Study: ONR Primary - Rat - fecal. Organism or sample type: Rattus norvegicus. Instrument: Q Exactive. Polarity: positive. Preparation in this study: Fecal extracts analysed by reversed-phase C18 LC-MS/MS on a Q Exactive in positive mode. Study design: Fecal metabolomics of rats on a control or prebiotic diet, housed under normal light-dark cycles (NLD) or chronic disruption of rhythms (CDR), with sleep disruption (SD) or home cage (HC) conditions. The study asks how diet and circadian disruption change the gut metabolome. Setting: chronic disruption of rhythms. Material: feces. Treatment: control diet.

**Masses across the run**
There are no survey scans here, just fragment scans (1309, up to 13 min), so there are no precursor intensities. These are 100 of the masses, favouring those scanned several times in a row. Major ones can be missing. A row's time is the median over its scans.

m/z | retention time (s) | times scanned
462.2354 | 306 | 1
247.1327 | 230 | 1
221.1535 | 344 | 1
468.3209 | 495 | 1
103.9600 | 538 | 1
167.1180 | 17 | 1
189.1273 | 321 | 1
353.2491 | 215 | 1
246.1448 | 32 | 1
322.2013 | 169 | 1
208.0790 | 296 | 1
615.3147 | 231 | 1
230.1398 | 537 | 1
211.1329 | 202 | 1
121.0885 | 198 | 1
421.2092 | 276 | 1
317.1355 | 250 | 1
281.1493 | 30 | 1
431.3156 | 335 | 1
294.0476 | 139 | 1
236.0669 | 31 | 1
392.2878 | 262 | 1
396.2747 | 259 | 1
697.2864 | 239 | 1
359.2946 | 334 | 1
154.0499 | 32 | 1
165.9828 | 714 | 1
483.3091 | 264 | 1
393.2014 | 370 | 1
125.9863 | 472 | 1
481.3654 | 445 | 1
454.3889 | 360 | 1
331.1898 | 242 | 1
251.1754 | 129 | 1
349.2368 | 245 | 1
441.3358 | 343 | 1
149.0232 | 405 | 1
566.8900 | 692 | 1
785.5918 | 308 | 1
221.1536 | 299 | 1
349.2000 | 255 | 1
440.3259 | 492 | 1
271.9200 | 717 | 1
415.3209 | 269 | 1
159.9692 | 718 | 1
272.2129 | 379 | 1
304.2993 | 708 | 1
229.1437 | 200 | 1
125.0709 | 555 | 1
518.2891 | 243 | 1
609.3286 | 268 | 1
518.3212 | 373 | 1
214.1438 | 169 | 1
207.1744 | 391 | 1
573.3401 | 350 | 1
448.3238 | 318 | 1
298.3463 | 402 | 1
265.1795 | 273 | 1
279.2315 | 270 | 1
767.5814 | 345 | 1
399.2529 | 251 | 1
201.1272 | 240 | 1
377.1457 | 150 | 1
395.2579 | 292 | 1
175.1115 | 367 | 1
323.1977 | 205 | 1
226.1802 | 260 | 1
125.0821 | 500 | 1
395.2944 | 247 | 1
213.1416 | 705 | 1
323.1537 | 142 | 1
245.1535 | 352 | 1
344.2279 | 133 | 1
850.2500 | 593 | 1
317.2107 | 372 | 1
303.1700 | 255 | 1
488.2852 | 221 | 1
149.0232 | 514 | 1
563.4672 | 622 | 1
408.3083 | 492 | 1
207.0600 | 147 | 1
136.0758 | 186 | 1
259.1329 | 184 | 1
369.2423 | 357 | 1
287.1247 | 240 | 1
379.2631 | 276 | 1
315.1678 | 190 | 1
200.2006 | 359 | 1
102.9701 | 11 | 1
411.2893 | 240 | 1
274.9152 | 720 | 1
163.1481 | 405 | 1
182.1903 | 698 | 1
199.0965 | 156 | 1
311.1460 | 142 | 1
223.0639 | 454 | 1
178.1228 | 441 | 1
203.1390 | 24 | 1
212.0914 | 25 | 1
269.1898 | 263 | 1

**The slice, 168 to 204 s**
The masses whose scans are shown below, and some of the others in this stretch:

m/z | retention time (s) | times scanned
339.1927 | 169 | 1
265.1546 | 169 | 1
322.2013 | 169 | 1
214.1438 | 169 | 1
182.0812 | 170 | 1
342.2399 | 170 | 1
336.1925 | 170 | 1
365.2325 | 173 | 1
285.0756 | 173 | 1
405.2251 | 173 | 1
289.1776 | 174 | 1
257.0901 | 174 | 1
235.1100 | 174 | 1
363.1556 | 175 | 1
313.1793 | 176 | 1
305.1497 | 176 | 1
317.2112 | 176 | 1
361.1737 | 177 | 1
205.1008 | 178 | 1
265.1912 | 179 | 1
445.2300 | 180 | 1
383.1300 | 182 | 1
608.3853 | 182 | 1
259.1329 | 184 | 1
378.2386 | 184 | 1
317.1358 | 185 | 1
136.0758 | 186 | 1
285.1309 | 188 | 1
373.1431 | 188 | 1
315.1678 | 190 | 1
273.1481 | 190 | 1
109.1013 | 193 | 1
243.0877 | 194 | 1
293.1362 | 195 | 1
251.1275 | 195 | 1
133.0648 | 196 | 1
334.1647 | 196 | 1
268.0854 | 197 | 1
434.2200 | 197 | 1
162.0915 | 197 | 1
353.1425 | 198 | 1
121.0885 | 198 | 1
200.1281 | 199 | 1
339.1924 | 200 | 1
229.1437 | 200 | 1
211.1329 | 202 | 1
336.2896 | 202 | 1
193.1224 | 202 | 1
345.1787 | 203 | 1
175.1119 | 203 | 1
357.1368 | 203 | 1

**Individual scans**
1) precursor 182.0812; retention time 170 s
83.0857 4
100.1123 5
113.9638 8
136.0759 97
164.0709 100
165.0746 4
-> Likely formula C9H11NO3 ([M+H]+, ion C9H12NO3+).
Peak assignments: 164.0709 C9H10NO2+ (loss of H2O) | 136.0759 C8H10NO+ (loss of CH2O2) | 83.0857 C6H11+ (loss of C3HNO3)
Structure candidates for C9H11NO3 [M+H]+, most likely first: 0.13 Tyrosine, NC(Cc1ccc(O)cc1)C(=O)O | 0.87 something else

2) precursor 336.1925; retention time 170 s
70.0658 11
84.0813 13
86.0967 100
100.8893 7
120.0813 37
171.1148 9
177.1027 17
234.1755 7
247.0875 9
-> Tentatively Ile-Gly-Phe, CCC(C)C(N)C(=O)NCC(=O)NC(Cc1ccccc1)C(=O)O or a related isomer (C17H25N3O4, [M+H]+). Class: Polypeptides.
Peak assignments: 177.1027 C10H13N2O+ | 120.0813 C8H10N+ | 86.0967 C5H12N+ | 84.0813 C5H10N+ | 70.0658 C4H8N+

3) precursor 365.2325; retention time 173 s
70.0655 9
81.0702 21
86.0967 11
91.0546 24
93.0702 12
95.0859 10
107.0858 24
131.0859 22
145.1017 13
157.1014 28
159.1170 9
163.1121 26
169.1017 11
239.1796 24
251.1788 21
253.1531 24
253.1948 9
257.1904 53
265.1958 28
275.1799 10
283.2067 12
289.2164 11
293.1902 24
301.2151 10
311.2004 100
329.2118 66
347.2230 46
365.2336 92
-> Precursor loses H2O to 347.2230, 2 H2O to 329.2118, 3 H2O to 311.2004. By mass alone: 163.1121 C11H15O+, 159.1170 C12H15+, 157.1014 C12H13+, 145.1017 C11H13+, 131.0859 C10H11+, 107.0858 C8H11+, 95.0859 C7H11+, 93.0702 C7H9+, 91.0546 C7H7+, 86.0967 C5H12N+, 81.0702 C6H9+, 70.0655 C4H8N+. Possible markers: 91.0546 (benzyl or tropylium).

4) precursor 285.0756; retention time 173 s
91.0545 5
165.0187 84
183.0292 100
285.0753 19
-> Likely formula C16H12O5 ([M+H]+, ion C16H13O5+). Class: Flavonoids.
Peak assignments: 285.0753 C16H13O5+ (precursor) | 183.0292 C8H7O5+ | 165.0187 C8H5O4+ | 91.0545 C7H7+

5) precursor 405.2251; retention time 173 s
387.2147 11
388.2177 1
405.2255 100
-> Ion formula probably C21H34NaO6+.
Peak assignments: 405.2255 C21H34NaO6+ (precursor) | 387.2147 C21H32NaO5+ (loss of H2O)

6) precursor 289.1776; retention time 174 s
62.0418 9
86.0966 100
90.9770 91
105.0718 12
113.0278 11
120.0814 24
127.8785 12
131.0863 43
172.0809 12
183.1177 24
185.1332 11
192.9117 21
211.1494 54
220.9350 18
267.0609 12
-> By mass alone: 86.0966 C5H12N+. Possible markers: 86.0966 (leucine or isoleucine immonium).

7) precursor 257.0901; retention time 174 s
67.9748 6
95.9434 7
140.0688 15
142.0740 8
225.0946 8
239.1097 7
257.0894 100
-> Ion formula probably C12H14N2NaO3+. This scan alone may not settle the call.

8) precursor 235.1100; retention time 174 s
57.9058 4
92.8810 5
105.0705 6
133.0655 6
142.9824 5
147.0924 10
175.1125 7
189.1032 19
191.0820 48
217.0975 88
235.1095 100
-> Likely formula C12H14N2O3 ([M+H]+, ion C12H15N2O3+).
Peak assignments: 235.1095 C12H15N2O3+ (precursor) | 217.0975 C12H13N2O2+ (loss of H2O) | 191.0820 C10H11N2O2+ (loss of C2H4O) | 189.1032 C11H13N2O+ (loss of CH2O2) | 147.0924 C9H11N2+ (loss of C3H4O3) | 133.0655 C9H9O+ | 105.0705 C8H9+

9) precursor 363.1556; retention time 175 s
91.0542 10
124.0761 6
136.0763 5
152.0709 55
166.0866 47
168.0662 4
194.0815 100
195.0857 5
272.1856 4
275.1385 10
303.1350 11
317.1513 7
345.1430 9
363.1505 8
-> Ion formula probably C18H23N2O6+.
Peak assignments: 317.1513 C17H21N2O4+ (loss of CH2O2) | 303.1350 C16H19N2O4+ (loss of C2H4O2) | 275.1385 C15H19N2O3+ (loss of C3H4O3) | 194.0815 C10H12NO3+ | 168.0662 C8H10NO3+ | 166.0866 C9H12NO2+ | 152.0709 C8H10NO2+ | 136.0763 C8H10NO+ | 124.0761 C7H10NO+ | 91.0542 C7H7+

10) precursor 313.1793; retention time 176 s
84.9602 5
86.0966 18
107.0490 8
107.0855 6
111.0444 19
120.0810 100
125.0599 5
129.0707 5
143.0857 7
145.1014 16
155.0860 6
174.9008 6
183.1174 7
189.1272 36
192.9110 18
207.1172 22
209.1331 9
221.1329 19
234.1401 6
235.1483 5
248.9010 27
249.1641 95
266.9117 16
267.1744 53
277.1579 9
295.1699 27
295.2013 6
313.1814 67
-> Precursor loses H2O to 295.1699, CH2O2 to 267.1744, CH2O2 + H2O to 249.1641. By mass alone: 155.0860 C12H11+, 145.1014 C11H13+, 143.0857 C11H11+, 120.0810 C8H10N+, 111.0444 C6H7O2+, 107.0855 C8H11+, 86.0966 C5H12N+. Possible markers: 120.0810 (phenylalanine immonium), 86.0966 (leucine or isoleucine immonium).

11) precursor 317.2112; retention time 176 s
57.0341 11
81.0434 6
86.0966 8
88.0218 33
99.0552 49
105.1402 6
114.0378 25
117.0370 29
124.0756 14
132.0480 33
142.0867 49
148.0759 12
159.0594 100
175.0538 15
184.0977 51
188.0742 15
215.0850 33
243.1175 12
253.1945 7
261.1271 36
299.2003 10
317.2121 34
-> Ion formula probably C20H29O3+.

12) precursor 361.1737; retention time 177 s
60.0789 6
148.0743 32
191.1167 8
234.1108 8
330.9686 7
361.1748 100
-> Ion formula probably C17H26N2NaO5+. This scan alone may not settle the call.
Peak assignments: 361.1748 C17H26N2NaO5+ (precursor) | 234.1108 C11H17NNaO3+ | 191.1167 C9H16N2NaO+ | 148.0743 C7H11NNaO+

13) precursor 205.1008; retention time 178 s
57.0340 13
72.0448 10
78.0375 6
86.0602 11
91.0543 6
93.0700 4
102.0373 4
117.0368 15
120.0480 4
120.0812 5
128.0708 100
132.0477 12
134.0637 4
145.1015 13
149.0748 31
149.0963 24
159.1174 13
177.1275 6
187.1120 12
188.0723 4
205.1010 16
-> Likely formula C8H16N2O2S ([M+H]+, ion C8H17N2O2S+). Class: Carboxylic acids and derivatives. This scan alone may not settle the call.
Peak assignments: 205.1010 C8H17N2O2S+ (precursor) | 149.0748 C5H13N2OS+ (loss of C3H4O) | 134.0637 C5H12NOS+ (loss of C3H5NO) | 132.0477 C5H10NOS+ (loss of C3H7NO) | 128.0708 C6H10NO2+ (loss of C2H7NS) | 120.0812 C8H10N+ | 120.0480 C4H10NOS+ (loss of C4H7NO) | 117.0368 C5H9OS+ (loss of C3H8N2O) | 102.0373 C4H8NS+ | 93.0700 C7H9+ | 91.0543 C7H7+ | 86.0602 C4H8NO+ | 78.0375 C2H8NS+ | 72.0448 C3H6NO+ | 57.0340 C3H5O+

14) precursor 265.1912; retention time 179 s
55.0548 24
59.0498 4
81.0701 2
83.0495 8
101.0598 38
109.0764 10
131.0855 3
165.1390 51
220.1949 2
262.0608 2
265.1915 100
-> Ion formula probably C15H25N2O2+.
Peak assignments: 265.1915 C15H25N2O2+ (precursor) | 165.1390 C10H17N2+ | 131.0855 C10H11+ | 109.0764 C6H9N2+ | 101.0598 C5H9O2+ | 83.0495 C5H7O+ | 81.0701 C6H9+ | 59.0498 C3H7O+ | 55.0548 C4H7+

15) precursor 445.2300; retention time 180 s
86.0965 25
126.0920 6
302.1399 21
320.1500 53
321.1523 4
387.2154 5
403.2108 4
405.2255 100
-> By mass alone: 126.0920 C7H12NO+, 86.0965 C5H12N+. Possible markers: 86.0965 (leucine or isoleucine immonium).

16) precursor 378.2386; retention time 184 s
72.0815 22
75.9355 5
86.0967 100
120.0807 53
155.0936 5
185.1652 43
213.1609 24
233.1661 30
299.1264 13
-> Likely formula C20H31N3O4 ([M+H]+, ion C20H32N3O4+). Class: Polypeptides.
Peak assignments: 233.1661 C14H21N2O+ | 213.1609 C11H21N2O2+ | 185.1652 C10H21N2O+ | 120.0807 C8H10N+ | 86.0967 C5H12N+ | 72.0815 C4H10N+
Structure candidates for C20H31N3O4 [M+H]+, most likely first: 0.19 Val-Leu-Phe, CC(C)CC(NC(=O)C(N)C(C)C)C(=O)NC(Cc1ccccc1)C(=O)O | 0.08 Val-Ile-Phe, CCC(C)C(NC(=O)C(N)C(C)C)C(=O)NC(Cc1ccccc1)C(=O)O | 0.73 something else

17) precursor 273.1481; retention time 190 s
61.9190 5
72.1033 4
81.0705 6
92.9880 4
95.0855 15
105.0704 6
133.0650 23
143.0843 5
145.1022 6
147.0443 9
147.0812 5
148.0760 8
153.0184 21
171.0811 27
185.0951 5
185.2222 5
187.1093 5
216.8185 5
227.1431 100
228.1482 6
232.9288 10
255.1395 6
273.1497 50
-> Likely formula C17H20O3 ([M+H]+, ion C17H21O3+).
Peak assignments: 273.1497 C17H21O3+ (precursor) | 255.1395 C17H19O2+ (loss of H2O) | 227.1431 C16H19O+ (loss of CH2O2) | 171.0811 C12H11O+ | 147.0812 C10H11O+ | 147.0443 C9H7O2+ | 145.1022 C11H13+ | 133.0650 C9H9O+ | 105.0704 C8H9+ | 95.0855 C7H11+ | 81.0705 C6H9+
Structure candidates for C17H20O3 [M+H]+, most likely first: 0.12 CC1(C(=O)O)CCCC2(C)c3ccccc3C(=O)CC12 | 0.11 CC12CCC3c4ccc(O)cc4CCC3C1COC2=O | 0.77 something else

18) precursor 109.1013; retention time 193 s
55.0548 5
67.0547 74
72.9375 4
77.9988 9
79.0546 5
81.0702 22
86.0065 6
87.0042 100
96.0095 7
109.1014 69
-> Composition C8H13+; not identified further.

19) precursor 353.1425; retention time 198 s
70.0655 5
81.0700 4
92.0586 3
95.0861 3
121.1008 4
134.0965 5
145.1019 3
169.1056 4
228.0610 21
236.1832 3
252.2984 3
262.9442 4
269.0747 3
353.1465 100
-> By mass alone: 145.1019 C11H13+, 134.0965 C9H12N+, 121.1008 C9H13+, 95.0861 C7H11+, 81.0700 C6H9+, 70.0655 C4H8N+. Possible markers: 70.0655 (proline immonium).

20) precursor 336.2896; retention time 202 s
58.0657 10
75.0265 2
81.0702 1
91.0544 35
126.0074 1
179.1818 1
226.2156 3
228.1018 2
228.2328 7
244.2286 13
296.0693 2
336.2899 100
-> By mass alone: 91.0544 C7H7+, 58.0657 C3H8N+. Possible markers: 91.0544 (benzyl or tropylium).

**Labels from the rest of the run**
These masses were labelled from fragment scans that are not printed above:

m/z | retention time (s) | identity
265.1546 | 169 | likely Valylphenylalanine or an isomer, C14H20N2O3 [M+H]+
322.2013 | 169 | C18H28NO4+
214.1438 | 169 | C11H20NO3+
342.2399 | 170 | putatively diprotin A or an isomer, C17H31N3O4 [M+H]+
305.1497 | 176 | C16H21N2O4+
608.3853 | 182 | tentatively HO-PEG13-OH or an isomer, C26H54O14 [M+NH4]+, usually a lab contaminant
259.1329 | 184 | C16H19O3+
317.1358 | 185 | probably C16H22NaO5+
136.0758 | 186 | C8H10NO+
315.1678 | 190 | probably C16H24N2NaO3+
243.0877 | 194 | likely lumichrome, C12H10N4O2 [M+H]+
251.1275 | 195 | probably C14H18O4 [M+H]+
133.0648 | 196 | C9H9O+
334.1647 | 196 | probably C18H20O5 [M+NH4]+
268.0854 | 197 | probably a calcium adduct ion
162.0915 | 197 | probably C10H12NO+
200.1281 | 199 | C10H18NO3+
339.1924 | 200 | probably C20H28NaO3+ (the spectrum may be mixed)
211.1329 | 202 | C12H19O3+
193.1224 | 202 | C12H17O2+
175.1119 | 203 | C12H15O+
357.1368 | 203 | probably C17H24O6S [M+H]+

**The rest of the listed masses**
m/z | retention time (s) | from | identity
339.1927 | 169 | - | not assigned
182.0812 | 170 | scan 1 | probably C9H11NO3 [M+H]+
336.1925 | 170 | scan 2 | tentatively Ile-Gly-Phe or an isomer, C17H25N3O4 [M+H]+
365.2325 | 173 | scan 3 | not assigned
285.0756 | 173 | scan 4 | probably C16H12O5 [M+H]+
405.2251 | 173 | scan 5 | tentatively C21H34NaO6+
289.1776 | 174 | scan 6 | not assigned
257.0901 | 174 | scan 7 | tentatively C12H14N2NaO3+
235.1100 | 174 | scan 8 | probably C12H14N2O3 [M+H]+
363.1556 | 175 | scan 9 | tentatively C18H23N2O6+
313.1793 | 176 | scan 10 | not assigned
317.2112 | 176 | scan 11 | tentatively C20H29O3+
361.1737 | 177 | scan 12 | tentatively C17H26N2NaO5+
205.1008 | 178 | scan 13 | probably C8H16N2O2S [M+H]+
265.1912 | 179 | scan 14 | tentatively C15H25N2O2+
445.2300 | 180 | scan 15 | not assigned
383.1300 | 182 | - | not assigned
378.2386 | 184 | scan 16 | probably C20H31N3O4 [M+H]+
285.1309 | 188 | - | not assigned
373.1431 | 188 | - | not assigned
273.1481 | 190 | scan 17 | probably C17H20O3 [M+H]+
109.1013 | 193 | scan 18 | probably C8H13+
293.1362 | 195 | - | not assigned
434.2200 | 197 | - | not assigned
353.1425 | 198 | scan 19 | not assigned
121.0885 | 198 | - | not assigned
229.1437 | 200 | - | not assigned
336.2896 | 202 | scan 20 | not assigned
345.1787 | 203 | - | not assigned